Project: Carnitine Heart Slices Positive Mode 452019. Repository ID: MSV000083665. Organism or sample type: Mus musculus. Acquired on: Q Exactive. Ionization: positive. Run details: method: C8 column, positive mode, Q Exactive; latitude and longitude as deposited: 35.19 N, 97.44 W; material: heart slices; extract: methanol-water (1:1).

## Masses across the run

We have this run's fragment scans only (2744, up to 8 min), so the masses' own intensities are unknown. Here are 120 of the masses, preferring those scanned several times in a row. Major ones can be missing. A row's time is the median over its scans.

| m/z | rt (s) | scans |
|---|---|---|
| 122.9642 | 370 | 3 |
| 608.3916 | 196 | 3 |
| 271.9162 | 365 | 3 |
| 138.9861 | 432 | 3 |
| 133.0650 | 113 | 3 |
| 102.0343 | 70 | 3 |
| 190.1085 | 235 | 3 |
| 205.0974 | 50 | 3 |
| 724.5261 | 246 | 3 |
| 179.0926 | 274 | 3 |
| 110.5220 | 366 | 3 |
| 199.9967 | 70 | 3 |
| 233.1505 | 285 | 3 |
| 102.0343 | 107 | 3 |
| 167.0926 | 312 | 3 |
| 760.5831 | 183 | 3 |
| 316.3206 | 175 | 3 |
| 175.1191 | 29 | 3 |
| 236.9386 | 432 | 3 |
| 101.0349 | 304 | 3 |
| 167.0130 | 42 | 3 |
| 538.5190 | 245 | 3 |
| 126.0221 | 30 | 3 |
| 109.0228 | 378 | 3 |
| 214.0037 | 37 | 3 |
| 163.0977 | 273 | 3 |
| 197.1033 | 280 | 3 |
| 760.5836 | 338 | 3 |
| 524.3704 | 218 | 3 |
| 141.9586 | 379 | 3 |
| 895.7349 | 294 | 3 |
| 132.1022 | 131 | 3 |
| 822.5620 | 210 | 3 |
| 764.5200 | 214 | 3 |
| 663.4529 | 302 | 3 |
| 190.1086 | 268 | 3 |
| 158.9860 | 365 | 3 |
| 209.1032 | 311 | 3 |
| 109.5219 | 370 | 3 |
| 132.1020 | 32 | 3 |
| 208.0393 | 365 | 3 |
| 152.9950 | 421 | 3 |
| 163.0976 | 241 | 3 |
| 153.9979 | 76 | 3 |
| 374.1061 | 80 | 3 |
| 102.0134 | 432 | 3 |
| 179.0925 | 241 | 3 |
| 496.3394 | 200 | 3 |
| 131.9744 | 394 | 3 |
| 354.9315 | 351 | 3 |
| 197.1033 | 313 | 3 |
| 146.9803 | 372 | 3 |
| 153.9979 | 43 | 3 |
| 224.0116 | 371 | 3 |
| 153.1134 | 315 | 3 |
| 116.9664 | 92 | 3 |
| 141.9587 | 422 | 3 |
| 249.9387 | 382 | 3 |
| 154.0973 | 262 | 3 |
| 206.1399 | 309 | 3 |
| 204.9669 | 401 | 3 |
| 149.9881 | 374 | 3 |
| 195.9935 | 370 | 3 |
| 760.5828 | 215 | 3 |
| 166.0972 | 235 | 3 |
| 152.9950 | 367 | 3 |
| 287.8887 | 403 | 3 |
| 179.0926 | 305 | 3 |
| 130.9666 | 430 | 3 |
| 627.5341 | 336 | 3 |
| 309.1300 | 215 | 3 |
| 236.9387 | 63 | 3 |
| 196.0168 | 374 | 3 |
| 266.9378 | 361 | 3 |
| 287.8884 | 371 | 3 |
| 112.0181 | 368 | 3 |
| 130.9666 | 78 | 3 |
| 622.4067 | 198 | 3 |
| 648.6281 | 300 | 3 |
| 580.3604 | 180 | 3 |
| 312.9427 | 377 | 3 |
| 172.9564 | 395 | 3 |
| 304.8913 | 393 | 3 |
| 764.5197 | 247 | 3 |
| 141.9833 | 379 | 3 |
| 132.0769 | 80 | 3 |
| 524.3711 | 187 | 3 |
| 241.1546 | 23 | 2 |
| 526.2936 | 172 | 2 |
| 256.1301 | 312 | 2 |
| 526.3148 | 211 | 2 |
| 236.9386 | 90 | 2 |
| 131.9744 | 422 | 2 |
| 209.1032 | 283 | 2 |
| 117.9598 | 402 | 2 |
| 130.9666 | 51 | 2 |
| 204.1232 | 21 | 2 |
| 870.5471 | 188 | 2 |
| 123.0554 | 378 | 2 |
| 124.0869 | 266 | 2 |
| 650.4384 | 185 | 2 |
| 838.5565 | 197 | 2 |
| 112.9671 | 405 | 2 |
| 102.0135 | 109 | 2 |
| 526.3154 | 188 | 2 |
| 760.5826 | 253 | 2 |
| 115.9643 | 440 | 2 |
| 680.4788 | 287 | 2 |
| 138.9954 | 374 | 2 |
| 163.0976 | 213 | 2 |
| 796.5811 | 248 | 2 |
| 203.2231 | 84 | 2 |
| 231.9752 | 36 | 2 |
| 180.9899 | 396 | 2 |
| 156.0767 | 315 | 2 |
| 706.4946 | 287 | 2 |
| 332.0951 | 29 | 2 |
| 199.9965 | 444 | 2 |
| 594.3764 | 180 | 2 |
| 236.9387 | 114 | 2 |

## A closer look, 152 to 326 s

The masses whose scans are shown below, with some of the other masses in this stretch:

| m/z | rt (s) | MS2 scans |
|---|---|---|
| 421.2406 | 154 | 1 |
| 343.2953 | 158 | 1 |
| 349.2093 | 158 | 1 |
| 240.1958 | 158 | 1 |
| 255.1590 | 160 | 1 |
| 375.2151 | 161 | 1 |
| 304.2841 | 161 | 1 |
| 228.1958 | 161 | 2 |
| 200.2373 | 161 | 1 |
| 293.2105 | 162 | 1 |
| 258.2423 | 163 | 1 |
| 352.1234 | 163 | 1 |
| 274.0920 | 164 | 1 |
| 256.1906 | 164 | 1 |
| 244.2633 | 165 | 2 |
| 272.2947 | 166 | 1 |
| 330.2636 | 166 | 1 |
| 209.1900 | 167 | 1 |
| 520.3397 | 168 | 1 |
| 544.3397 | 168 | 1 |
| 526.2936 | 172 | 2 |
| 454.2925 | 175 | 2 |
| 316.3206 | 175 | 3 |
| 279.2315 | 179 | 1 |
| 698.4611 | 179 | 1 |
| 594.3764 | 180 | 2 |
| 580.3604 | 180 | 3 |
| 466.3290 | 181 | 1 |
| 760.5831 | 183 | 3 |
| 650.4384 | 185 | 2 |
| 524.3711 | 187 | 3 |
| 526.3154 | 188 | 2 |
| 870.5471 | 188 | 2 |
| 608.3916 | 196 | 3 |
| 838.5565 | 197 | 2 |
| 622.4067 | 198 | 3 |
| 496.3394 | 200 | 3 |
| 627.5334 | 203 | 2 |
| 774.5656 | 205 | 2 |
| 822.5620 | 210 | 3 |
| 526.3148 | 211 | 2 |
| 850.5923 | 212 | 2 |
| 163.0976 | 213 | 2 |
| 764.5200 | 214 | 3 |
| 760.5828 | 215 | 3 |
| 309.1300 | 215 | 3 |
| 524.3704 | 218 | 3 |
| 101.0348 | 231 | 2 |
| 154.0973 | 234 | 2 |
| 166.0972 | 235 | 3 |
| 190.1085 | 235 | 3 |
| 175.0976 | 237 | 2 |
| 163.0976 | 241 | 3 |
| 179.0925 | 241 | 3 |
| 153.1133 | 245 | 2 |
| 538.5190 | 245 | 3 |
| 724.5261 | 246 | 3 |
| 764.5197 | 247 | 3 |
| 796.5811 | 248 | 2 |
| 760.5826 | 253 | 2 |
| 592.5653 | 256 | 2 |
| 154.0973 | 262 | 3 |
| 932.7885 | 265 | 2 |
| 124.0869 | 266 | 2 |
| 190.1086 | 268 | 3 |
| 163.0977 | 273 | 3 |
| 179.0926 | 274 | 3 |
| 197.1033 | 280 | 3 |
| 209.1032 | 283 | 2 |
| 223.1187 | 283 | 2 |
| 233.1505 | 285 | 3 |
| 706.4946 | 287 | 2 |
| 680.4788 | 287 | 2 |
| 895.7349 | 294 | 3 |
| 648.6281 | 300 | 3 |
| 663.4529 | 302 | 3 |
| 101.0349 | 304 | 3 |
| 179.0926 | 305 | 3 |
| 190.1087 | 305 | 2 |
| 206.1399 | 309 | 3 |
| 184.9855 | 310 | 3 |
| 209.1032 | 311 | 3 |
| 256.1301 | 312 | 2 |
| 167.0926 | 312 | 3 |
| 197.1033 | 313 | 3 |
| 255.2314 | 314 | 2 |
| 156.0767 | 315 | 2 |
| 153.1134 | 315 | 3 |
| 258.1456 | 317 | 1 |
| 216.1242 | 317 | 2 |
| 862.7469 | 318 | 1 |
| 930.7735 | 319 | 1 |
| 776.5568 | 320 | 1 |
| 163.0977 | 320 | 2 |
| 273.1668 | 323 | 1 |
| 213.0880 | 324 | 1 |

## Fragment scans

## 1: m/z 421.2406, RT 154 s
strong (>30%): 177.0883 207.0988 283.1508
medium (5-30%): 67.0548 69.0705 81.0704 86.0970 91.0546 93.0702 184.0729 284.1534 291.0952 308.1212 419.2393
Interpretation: Tentatively COCOCN(COC)c1nc(N(COC)COC)nc(N(COC)COC)n1 (C16H32N6O7, [M+H]+).
Assigned peaks: 67.0548 C5H7+; 69.0705 C5H9+; 81.0704 C6H9+; 86.0970 C5H12N+; 91.0546 C7H7+; 93.0702 C7H9+; 283.1508 C10H23N2O7+; 291.0952 C9H15N4O7+; 308.1212 C9H18N5O7+
Chance of each structure for C16H32N6O7 [M+H]+: COCOCN(COC)c1nc(N(COC)COC)nc(N(COC)COC)n1 51%; not listed 49%

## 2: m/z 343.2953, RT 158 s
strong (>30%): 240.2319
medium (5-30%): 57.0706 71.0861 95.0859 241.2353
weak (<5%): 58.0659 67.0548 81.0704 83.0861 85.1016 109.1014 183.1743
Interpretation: Lauramidopropyl betaine, C19H38N2O3, [M+H]+, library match (level 2). SMILES CCCCCCCCCCCC(=O)NCCC[N+](C)(C)CC(=O)[O-] The spectrum does not place double bonds or branches. Compound class: Organic acids and derivatives > Carboxylic acids and derivatives.
Assigned peaks: 57.0706 C4H9+; 58.0659 C3H8N+; 67.0548 C5H7+; 71.0861 C5H11+; 81.0704 C6H9+; 83.0861 C6H11+; 85.1016 C6H13+; 95.0859 C7H11+; 109.1014 C8H13+; 183.1743 C12H23O+; 240.2319 C15H30NO+

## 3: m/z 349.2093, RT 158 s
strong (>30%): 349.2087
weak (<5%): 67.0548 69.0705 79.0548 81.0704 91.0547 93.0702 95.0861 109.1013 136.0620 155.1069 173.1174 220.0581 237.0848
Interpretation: Ion formula probably C17H30N2NaO4+. This ion alone may not settle the call.
Assigned peaks: 67.0548 C5H7+; 69.0705 C5H9+; 79.0548 C6H7+; 81.0704 C6H9+; 91.0547 C7H7+; 93.0702 C7H9+; 95.0861 C7H11+; 109.1013 C8H13+; 155.1069 C9H15O2+; 173.1174 C9H17O3+; 220.0581 C9H11NNaO4+; 237.0848 C9H14N2NaO4+; 349.2087 C17H30N2NaO4+ (precursor)

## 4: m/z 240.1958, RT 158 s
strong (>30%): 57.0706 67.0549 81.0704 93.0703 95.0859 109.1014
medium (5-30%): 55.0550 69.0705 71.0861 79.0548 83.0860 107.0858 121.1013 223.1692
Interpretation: Composition C14H26NO2+; not identified further.
Assigned peaks: 55.0550 C4H7+; 57.0706 C4H9+; 67.0549 C5H7+; 69.0705 C5H9+; 71.0861 C5H11+; 79.0548 C6H7+; 81.0704 C6H9+; 83.0860 C6H11+; 93.0703 C7H9+; 95.0859 C7H11+; 107.0858 C8H11+; 109.1014 C8H13+; 121.1013 C9H13+; 223.1692 C14H23O2+ (NH3 lost)

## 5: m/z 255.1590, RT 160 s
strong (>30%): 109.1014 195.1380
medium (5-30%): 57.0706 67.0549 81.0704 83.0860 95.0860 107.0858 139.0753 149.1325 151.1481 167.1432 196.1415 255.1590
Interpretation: Composition C14H23O4+; not identified further.
Assigned peaks: 57.0706 C4H9+; 67.0549 C5H7+; 81.0704 C6H9+; 83.0860 C6H11+; 95.0860 C7H11+; 107.0858 C8H11+; 109.1014 C8H13+; 139.0753 C8H11O2+; 149.1325 C11H17+; 151.1481 C11H19+; 167.1432 C11H19O+ (C3H4O3 lost); 195.1380 C12H19O2+ (C2H4O2 lost); 255.1590 C14H23O4+ (precursor)

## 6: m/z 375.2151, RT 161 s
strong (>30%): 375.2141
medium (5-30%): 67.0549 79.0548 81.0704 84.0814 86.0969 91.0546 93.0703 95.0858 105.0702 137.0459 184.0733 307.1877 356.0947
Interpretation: Low-mass fragments fit 105.0702 C8H9+, 95.0858 C7H11+, 93.0703 C7H9+, 91.0546 C7H7+, 86.0969 C5H12N+, 84.0814 C5H10N+, 81.0704 C6H9+, 79.0548 C6H7+, 67.0549 C5H7+. No formula scored well. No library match.

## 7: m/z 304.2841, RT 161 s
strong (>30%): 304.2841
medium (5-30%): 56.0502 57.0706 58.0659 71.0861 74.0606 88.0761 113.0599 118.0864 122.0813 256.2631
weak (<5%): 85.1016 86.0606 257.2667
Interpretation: Composition C17H38NO3+; not identified further. Class: Organonitrogen compounds.
Assigned peaks: 56.0502 C3H6N+; 57.0706 C4H9+; 58.0659 C3H8N+; 71.0861 C5H11+; 74.0606 C3H8NO+; 85.1016 C6H13+; 86.0606 C4H8NO+; 88.0761 C4H10NO+; 113.0599 C6H9O2+; 118.0864 C5H12NO2+; 122.0813 C4H12NO3+; 256.2631 C16H34NO+ (CH4O2 lost); 304.2841 C17H38NO3+ (precursor)

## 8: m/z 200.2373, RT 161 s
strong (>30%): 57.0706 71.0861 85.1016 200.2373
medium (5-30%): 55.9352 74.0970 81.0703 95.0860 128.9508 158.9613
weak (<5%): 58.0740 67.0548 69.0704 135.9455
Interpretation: Composition C13H30N+; not identified further. Class: Organonitrogen compounds.
Assigned peaks: 57.0706 C4H9+; 69.0704 C5H9+; 71.0861 C5H11+; 74.0970 C4H12N+; 85.1016 C6H13+; 200.2373 C13H30N+ (precursor)

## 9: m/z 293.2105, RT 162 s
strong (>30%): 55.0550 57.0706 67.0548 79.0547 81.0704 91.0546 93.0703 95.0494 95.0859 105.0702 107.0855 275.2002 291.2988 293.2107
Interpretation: Composition C18H29O3+; not identified further. Class: Fatty Acyls.
Assigned peaks: 55.0550 C4H7+; 57.0706 C4H9+; 67.0548 C5H7+; 79.0547 C6H7+; 81.0704 C6H9+; 91.0546 C7H7+; 93.0703 C7H9+; 95.0494 C6H7O+; 95.0859 C7H11+; 105.0702 C8H9+; 107.0855 C8H11+; 275.2002 C18H27O2+ (H2O lost); 293.2107 C18H29O3+ (precursor)

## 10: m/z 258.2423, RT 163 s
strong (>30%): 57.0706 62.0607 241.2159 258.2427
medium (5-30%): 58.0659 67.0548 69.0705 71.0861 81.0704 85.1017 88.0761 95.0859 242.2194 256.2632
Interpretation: Fragments are those of a N-acylethanolamine. Mass fits NAE 13:0, C15H31NO2, as [M+H]+. The spectrum gives chain length, not branching or attachment site.
Assigned peaks: 57.0706 C4H9+; 58.0659 C3H8N+; 62.0607 C2H8NO+; 67.0548 C5H7+; 69.0705 C5H9+; 71.0861 C5H11+; 81.0704 C6H9+; 85.1017 C6H13+; 88.0761 C4H10NO+; 95.0859 C7H11+; 241.2159 C15H29O2+ (NH3 lost); 258.2427 C15H32NO2+ (precursor)

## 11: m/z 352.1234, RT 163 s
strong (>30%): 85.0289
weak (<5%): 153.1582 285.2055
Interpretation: Ion formula probably C13H22NO10+.
Assigned peaks: 85.0289 C4H5O2+

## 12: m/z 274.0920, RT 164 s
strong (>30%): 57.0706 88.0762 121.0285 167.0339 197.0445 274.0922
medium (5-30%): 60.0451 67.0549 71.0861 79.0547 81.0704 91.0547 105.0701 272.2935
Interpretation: Composition C11H16NO7+; not identified further.
Assigned peaks: 57.0706 C4H9+; 60.0451 C2H6NO+; 67.0549 C5H7+; 71.0861 C5H11+; 79.0547 C6H7+; 81.0704 C6H9+; 88.0762 C4H10NO+; 91.0547 C7H7+; 105.0701 C8H9+; 121.0285 C7H5O2+; 167.0339 C8H7O4+; 197.0445 C9H9O5+ (C2H7NO2 lost); 274.0922 C11H16NO7+ (precursor)

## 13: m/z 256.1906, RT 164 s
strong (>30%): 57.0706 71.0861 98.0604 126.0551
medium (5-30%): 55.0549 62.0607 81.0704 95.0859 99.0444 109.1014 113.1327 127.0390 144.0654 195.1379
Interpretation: Composition C14H26NO3+; not identified further.
Assigned peaks: 55.0549 C4H7+; 57.0706 C4H9+; 62.0607 C2H8NO+; 71.0861 C5H11+; 81.0704 C6H9+; 95.0859 C7H11+; 98.0604 C5H8NO+; 99.0444 C5H7O2+; 109.1014 C8H13+; 113.1327 C8H17+; 126.0551 C6H8NO2+; 127.0390 C6H7O3+; 144.0654 C6H10NO3+; 195.1379 C12H19O2+ (C2H7NO lost)

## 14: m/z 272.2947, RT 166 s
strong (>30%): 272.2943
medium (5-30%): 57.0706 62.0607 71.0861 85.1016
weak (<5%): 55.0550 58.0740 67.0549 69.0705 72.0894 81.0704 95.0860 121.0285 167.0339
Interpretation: Composition C17H38NO+; not identified further.
Assigned peaks: 57.0706 C4H9+; 62.0607 C2H8NO+; 71.0861 C5H11+; 85.1016 C6H13+; 272.2943 C17H38NO+ (precursor)

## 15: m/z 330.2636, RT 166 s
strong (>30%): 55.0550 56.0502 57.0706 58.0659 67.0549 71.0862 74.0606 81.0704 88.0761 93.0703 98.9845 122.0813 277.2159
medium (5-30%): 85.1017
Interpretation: Composition C18H36NO4+; not identified further.
Assigned peaks: 55.0550 C4H7+; 57.0706 C4H9+; 67.0549 C5H7+; 71.0862 C5H11+; 81.0704 C6H9+; 85.1017 C6H13+; 93.0703 C7H9+; 277.2159 C18H29O2+ (2 H2O + NH3 lost)

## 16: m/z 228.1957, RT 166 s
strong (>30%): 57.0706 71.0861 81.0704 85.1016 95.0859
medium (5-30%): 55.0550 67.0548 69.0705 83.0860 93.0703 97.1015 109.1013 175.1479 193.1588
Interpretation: C13H26NO2+; most likely C13H22O2 as [M+NH4]+. No structure assigned.
Assigned peaks: 55.0550 C4H7+; 57.0706 C4H9+; 67.0548 C5H7+; 69.0705 C5H9+; 71.0861 C5H11+; 81.0704 C6H9+; 83.0860 C6H11+; 85.1016 C6H13+; 93.0703 C7H9+; 95.0859 C7H11+; 97.1015 C7H13+; 109.1013 C8H13+; 175.1479 C13H19+ (2 H2O + NH3 lost); 193.1588 C13H21O+ (H2O + NH3 lost)

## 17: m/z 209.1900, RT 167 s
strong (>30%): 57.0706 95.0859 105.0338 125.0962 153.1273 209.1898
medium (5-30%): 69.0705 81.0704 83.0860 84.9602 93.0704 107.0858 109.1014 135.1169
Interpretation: Composition C14H25O+; not identified further.
Assigned peaks: 57.0706 C4H9+; 69.0705 C5H9+; 81.0704 C6H9+; 83.0860 C6H11+; 93.0704 C7H9+; 95.0859 C7H11+; 107.0858 C8H11+; 109.1014 C8H13+; 125.0962 C8H13O+ (C6H12 lost); 135.1169 C10H15+ (C4H10O lost); 153.1273 C10H17O+ (C4H8 lost); 209.1898 C14H25O+ (precursor)

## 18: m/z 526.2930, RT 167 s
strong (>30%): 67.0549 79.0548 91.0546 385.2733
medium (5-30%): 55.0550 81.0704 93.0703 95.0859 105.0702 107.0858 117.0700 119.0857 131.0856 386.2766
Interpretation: Level 3: LPE 22:6 | C27H44NO7P | [M+H]+. Double-bond position and branching are not determined.
Assigned peaks: 55.0550 C4H7+; 67.0549 C5H7+; 79.0548 C6H7+; 81.0704 C6H9+; 91.0546 C7H7+; 93.0703 C7H9+; 95.0859 C7H11+; 105.0702 C8H9+; 107.0858 C8H11+; 117.0700 C9H9+; 119.0857 C9H11+; 131.0856 C10H11+

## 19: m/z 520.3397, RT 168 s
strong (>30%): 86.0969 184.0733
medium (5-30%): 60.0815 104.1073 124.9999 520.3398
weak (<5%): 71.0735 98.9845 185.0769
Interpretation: Level 3: LPC 18:2 | C26H50NO7P | [M+H]+.
Assigned peaks: 60.0815 C3H10N+; 86.0969 C5H12N+; 104.1073 C5H14NO+; 124.9999 C2H6O4P+; 184.0733 C5H15NO4P+; 520.3398 C26H51NO7P+ (precursor)

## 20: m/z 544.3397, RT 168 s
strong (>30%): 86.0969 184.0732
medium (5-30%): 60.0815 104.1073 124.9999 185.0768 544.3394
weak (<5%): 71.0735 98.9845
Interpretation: [M+H]+ of LPC 20:4, C28H50NO7P (rule-based lipid annotation). Double-bond position and branching are not determined.
Assigned peaks: 60.0815 C3H10N+; 86.0969 C5H12N+; 104.1073 C5H14NO+; 124.9999 C2H6O4P+; 184.0732 C5H15NO4P+; 544.3394 C28H51NO7P+ (precursor)

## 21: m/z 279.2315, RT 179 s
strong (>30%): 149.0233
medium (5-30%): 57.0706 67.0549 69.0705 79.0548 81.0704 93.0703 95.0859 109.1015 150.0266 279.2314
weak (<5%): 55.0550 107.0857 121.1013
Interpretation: Composition C18H31O2+; not identified further. Much of the strong signal is not assigned to this ion.

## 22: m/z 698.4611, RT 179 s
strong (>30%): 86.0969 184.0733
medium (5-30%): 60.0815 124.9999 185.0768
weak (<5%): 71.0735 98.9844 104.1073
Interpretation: Low-mass fragments fit 86.0969 C5H12N+, 60.0815 C3H10N+. Tentative formulas, best first: C34H69NO11P+ 0.23. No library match.

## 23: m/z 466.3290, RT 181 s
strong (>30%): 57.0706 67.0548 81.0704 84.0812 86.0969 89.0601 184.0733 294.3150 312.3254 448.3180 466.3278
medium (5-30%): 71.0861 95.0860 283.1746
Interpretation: C23H49NO6P+; most likely C23H48NO6P as [M+H]+. No structure assigned.
Assigned peaks: 57.0706 C4H9+; 67.0548 C5H7+; 71.0861 C5H11+; 81.0704 C6H9+; 84.0812 C5H10N+; 86.0969 C5H12N+; 95.0860 C7H11+; 184.0733 C5H15NO4P+; 294.3150 C20H40N+; 448.3180 C23H47NO5P+ (H2O lost); 466.3278 C23H49NO6P+ (precursor)

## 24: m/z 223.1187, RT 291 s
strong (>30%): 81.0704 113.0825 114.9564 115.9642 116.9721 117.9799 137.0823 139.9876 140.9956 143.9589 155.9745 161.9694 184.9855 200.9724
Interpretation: Low-mass fragments fit 113.0825 C4H9N4+. No formula scored well. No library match.

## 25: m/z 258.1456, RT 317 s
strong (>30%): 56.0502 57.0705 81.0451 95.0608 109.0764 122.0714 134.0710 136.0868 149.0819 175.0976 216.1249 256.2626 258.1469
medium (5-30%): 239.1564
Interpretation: Ion formula probably C12H16N7+. This ion alone may not settle the call.
Assigned peaks: 56.0502 C3H6N+; 57.0705 C4H9+; 81.0451 C4H5N2+; 95.0608 C5H7N2+; 109.0764 C6H9N2+; 122.0714 C6H8N3+; 134.0710 C7H8N3+; 136.0868 C7H10N3+; 149.0819 C7H9N4+; 175.0976 C9H11N4+ (C3H5N3 lost); 216.1249 C11H14N5+ (CH2N2 lost); 258.1469 C12H16N7+ (precursor)

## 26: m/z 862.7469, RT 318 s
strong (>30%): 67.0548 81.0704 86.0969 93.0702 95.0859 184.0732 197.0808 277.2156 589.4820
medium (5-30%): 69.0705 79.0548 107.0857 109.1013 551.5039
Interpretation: Low-mass fragments fit 109.1013 C8H13+, 107.0857 C8H11+, 95.0859 C7H11+, 93.0702 C7H9+, 86.0969 C5H12N+, 81.0704 C6H9+, 79.0548 C6H7+, 69.0705 C5H9+, 67.0548 C5H7+. No formula scored well. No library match.

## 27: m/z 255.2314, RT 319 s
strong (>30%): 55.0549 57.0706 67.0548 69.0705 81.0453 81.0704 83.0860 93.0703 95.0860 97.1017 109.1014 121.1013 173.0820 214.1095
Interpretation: C16H31O2+; most likely C16H30O2 as [M+H]+. No structure assigned.
Assigned peaks: 55.0549 C4H7+; 57.0706 C4H9+; 67.0548 C5H7+; 69.0705 C5H9+; 81.0704 C6H9+; 83.0860 C6H11+; 93.0703 C7H9+; 95.0860 C7H11+; 97.1017 C7H13+; 109.1014 C8H13+; 121.1013 C9H13+

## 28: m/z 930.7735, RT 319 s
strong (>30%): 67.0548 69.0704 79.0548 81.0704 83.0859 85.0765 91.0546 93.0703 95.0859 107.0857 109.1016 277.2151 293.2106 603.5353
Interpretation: Ion formula probably C57H104NO8+.
Assigned peaks: 67.0548 C5H7+; 69.0704 C5H9+; 79.0548 C6H7+; 81.0704 C6H9+; 83.0859 C6H11+; 91.0546 C7H7+; 93.0703 C7H9+; 95.0859 C7H11+; 107.0857 C8H11+; 109.1016 C8H13+; 293.2106 C18H29O3+; 603.5353 C39H71O4+

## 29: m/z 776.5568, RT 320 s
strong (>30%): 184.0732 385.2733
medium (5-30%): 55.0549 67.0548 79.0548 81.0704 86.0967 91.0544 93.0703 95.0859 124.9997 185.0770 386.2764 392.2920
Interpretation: Ion formula probably C45H79NO7P+. Class: Glycerophospholipids.
Assigned peaks: 55.0549 C4H7+; 67.0548 C5H7+; 79.0548 C6H7+; 81.0704 C6H9+; 86.0967 C5H12N+; 91.0544 C7H7+; 93.0703 C7H9+; 95.0859 C7H11+; 124.9997 C2H6O4P+; 184.0732 C5H15NO4P+; 392.2920 C20H43NO4P+

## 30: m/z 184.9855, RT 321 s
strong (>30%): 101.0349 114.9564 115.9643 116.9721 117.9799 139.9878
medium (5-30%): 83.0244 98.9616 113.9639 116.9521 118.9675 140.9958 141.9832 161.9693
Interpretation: Reads as inorganic or metal-containing ion.

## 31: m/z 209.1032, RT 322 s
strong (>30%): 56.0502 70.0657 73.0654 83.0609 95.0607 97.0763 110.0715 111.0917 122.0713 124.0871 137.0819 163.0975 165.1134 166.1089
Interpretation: Ion formula probably C9H13N4O2+. A better scan would help confirm this.
Assigned peaks: 56.0502 C3H6N+; 70.0657 C4H8N+; 73.0654 C4H9O+; 83.0609 C4H7N2+; 95.0607 C5H7N2+; 97.0763 C5H9N2+; 110.0715 C5H8N3+ (C4H5NO2 lost); 111.0917 C6H11N2+ (C3H2N2O2 lost); 122.0713 C6H8N3+ (C3H5NO2 lost); 124.0871 C6H10N3+ (C3H3NO2 lost); 137.0819 C6H9N4+ (C3H4O2 lost); 163.0975 C8H11N4+ (CH2O2 lost); 165.1134 C8H13N4+ (CO2 lost)

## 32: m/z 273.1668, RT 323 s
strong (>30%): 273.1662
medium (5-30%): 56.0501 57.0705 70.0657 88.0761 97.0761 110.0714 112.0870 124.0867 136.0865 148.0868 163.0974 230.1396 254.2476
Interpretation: Low-mass fragments fit 148.0868 C8H10N3+, 124.0867 C6H10N3+, 112.0870 C5H10N3+, 110.0714 C5H8N3+, 97.0761 C5H9N2+, 70.0657 C4H8N+, 57.0705 C4H9+, 56.0501 C3H6N+. No formula scored well. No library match.

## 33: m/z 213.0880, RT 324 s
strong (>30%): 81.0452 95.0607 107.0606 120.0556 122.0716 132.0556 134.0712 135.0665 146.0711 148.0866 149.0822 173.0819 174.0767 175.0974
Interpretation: Precursor loses C5H8O4 to 81.0452. Low-mass fragments fit 148.0866 C8H10N3+, 146.0711 C8H8N3+, 134.0712 C7H8N3+, 132.0556 C7H6N3+, 122.0716 C6H8N3+, 107.0606 C6H7N2+, 95.0607 C5H7N2+, 81.0452 C4H5N2+. No formula scored well. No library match.

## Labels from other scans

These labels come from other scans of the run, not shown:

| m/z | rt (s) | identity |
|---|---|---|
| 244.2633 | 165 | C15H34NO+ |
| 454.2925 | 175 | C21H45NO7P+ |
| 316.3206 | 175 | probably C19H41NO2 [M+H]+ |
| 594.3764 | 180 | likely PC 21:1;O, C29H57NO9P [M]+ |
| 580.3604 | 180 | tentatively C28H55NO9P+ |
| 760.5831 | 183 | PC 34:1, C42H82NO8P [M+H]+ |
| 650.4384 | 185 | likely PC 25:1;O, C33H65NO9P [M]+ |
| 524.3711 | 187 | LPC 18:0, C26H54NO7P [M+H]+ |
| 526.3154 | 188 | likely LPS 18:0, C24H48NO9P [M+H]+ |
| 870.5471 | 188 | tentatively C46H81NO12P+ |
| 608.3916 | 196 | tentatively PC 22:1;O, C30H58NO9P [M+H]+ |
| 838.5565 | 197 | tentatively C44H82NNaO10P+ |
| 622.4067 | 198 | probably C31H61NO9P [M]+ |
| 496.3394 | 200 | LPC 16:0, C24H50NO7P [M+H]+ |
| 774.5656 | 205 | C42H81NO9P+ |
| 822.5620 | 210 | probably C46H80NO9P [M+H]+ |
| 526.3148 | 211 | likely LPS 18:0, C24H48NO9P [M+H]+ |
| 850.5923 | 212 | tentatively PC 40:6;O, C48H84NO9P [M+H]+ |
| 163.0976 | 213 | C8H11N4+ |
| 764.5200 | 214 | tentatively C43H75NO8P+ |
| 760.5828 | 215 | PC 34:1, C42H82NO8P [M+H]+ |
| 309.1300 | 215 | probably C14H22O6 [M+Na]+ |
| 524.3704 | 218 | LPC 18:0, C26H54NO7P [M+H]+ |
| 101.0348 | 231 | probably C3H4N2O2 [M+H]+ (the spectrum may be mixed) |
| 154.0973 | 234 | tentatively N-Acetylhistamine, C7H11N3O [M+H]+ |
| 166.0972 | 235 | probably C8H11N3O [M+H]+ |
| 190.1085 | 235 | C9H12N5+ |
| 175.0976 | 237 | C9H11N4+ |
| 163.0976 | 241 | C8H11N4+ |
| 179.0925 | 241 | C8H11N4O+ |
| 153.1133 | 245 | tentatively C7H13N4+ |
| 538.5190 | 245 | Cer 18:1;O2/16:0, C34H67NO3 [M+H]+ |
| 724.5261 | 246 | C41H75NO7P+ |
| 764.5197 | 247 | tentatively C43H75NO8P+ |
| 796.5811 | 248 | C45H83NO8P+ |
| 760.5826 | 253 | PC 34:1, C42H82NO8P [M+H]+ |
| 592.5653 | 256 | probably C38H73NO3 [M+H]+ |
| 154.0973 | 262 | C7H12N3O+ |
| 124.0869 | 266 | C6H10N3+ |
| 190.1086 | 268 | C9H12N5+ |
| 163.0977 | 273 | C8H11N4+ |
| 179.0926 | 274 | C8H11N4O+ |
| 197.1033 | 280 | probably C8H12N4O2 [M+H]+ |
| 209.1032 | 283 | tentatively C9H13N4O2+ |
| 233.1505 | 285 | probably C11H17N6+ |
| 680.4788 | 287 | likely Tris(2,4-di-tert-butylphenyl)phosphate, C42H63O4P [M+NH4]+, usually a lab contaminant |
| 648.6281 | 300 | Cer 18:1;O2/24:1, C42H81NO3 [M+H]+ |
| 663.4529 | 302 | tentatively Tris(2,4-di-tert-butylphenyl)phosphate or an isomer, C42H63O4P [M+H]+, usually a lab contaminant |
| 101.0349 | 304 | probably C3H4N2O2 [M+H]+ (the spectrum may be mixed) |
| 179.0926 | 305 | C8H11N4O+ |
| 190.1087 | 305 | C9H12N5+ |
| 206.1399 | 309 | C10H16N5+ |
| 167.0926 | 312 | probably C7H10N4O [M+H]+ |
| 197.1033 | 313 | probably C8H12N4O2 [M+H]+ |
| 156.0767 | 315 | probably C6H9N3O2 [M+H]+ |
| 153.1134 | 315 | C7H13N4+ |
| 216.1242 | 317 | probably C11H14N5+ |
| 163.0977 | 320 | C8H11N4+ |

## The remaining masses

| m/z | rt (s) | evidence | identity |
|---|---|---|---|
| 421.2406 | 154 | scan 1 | tentatively COCOCN(COC)c1nc(N(COC)COC)nc(N(COC)COC)n1, C16H32N6O7 [M+H]+, usually a lab contaminant |
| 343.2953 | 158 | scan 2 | putatively Lauramidopropyl betaine or an isomer, C19H38N2O3 [M+H]+, usually a lab contaminant |
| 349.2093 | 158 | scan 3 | tentatively C17H30N2NaO4+ |
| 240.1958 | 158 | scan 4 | C14H26NO2+ |
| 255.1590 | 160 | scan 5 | C14H23O4+ |
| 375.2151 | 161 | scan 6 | unlabelled |
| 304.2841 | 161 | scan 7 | C17H38NO3+ |
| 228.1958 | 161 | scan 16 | probably C13H22O2 [M+NH4]+ |
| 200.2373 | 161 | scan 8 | C13H30N+ |
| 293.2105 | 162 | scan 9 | C18H29O3+ |
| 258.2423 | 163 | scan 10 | NAE 13:0, C15H31NO2 [M+H]+ |
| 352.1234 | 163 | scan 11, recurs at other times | tentatively C13H22NO10+ (perhaps background, or a peak's tail) |
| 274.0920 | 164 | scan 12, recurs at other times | C11H16NO7+ (perhaps background, or a peak's tail) |
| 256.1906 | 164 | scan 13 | C14H26NO3+ |
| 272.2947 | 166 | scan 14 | C17H38NO+ |
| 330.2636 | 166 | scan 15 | C18H36NO4+ |
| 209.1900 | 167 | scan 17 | C14H25O+ |
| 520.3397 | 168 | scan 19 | LPC 18:2, C26H50NO7P [M+H]+ |
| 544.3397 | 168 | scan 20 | LPC 20:4, C28H50NO7P [M+H]+ |
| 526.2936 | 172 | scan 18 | LPE 22:6, C27H44NO7P [M+H]+ |
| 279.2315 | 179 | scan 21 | probably C18H31O2+ (the spectrum may be mixed) |
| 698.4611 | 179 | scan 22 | unlabelled |
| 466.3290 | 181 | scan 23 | probably C23H48NO6P [M+H]+ |
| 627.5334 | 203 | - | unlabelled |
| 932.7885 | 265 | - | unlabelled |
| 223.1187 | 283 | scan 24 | unlabelled |
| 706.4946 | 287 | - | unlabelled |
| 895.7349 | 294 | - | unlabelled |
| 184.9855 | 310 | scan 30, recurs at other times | probably an inorganic or metal-containing ion (perhaps background, or a peak's tail) |
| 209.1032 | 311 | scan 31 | tentatively C9H13N4O2+ |
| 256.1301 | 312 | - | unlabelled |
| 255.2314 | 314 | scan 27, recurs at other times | probably C16H30O2 [M+H]+ (perhaps background, or a peak's tail) |
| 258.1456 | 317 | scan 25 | tentatively C12H16N7+ |
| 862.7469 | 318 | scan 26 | unlabelled |
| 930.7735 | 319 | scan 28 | tentatively C57H104NO8+ |
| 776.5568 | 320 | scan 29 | tentatively C45H79NO7P+ |
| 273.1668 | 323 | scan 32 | unlabelled |
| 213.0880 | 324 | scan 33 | unlabelled |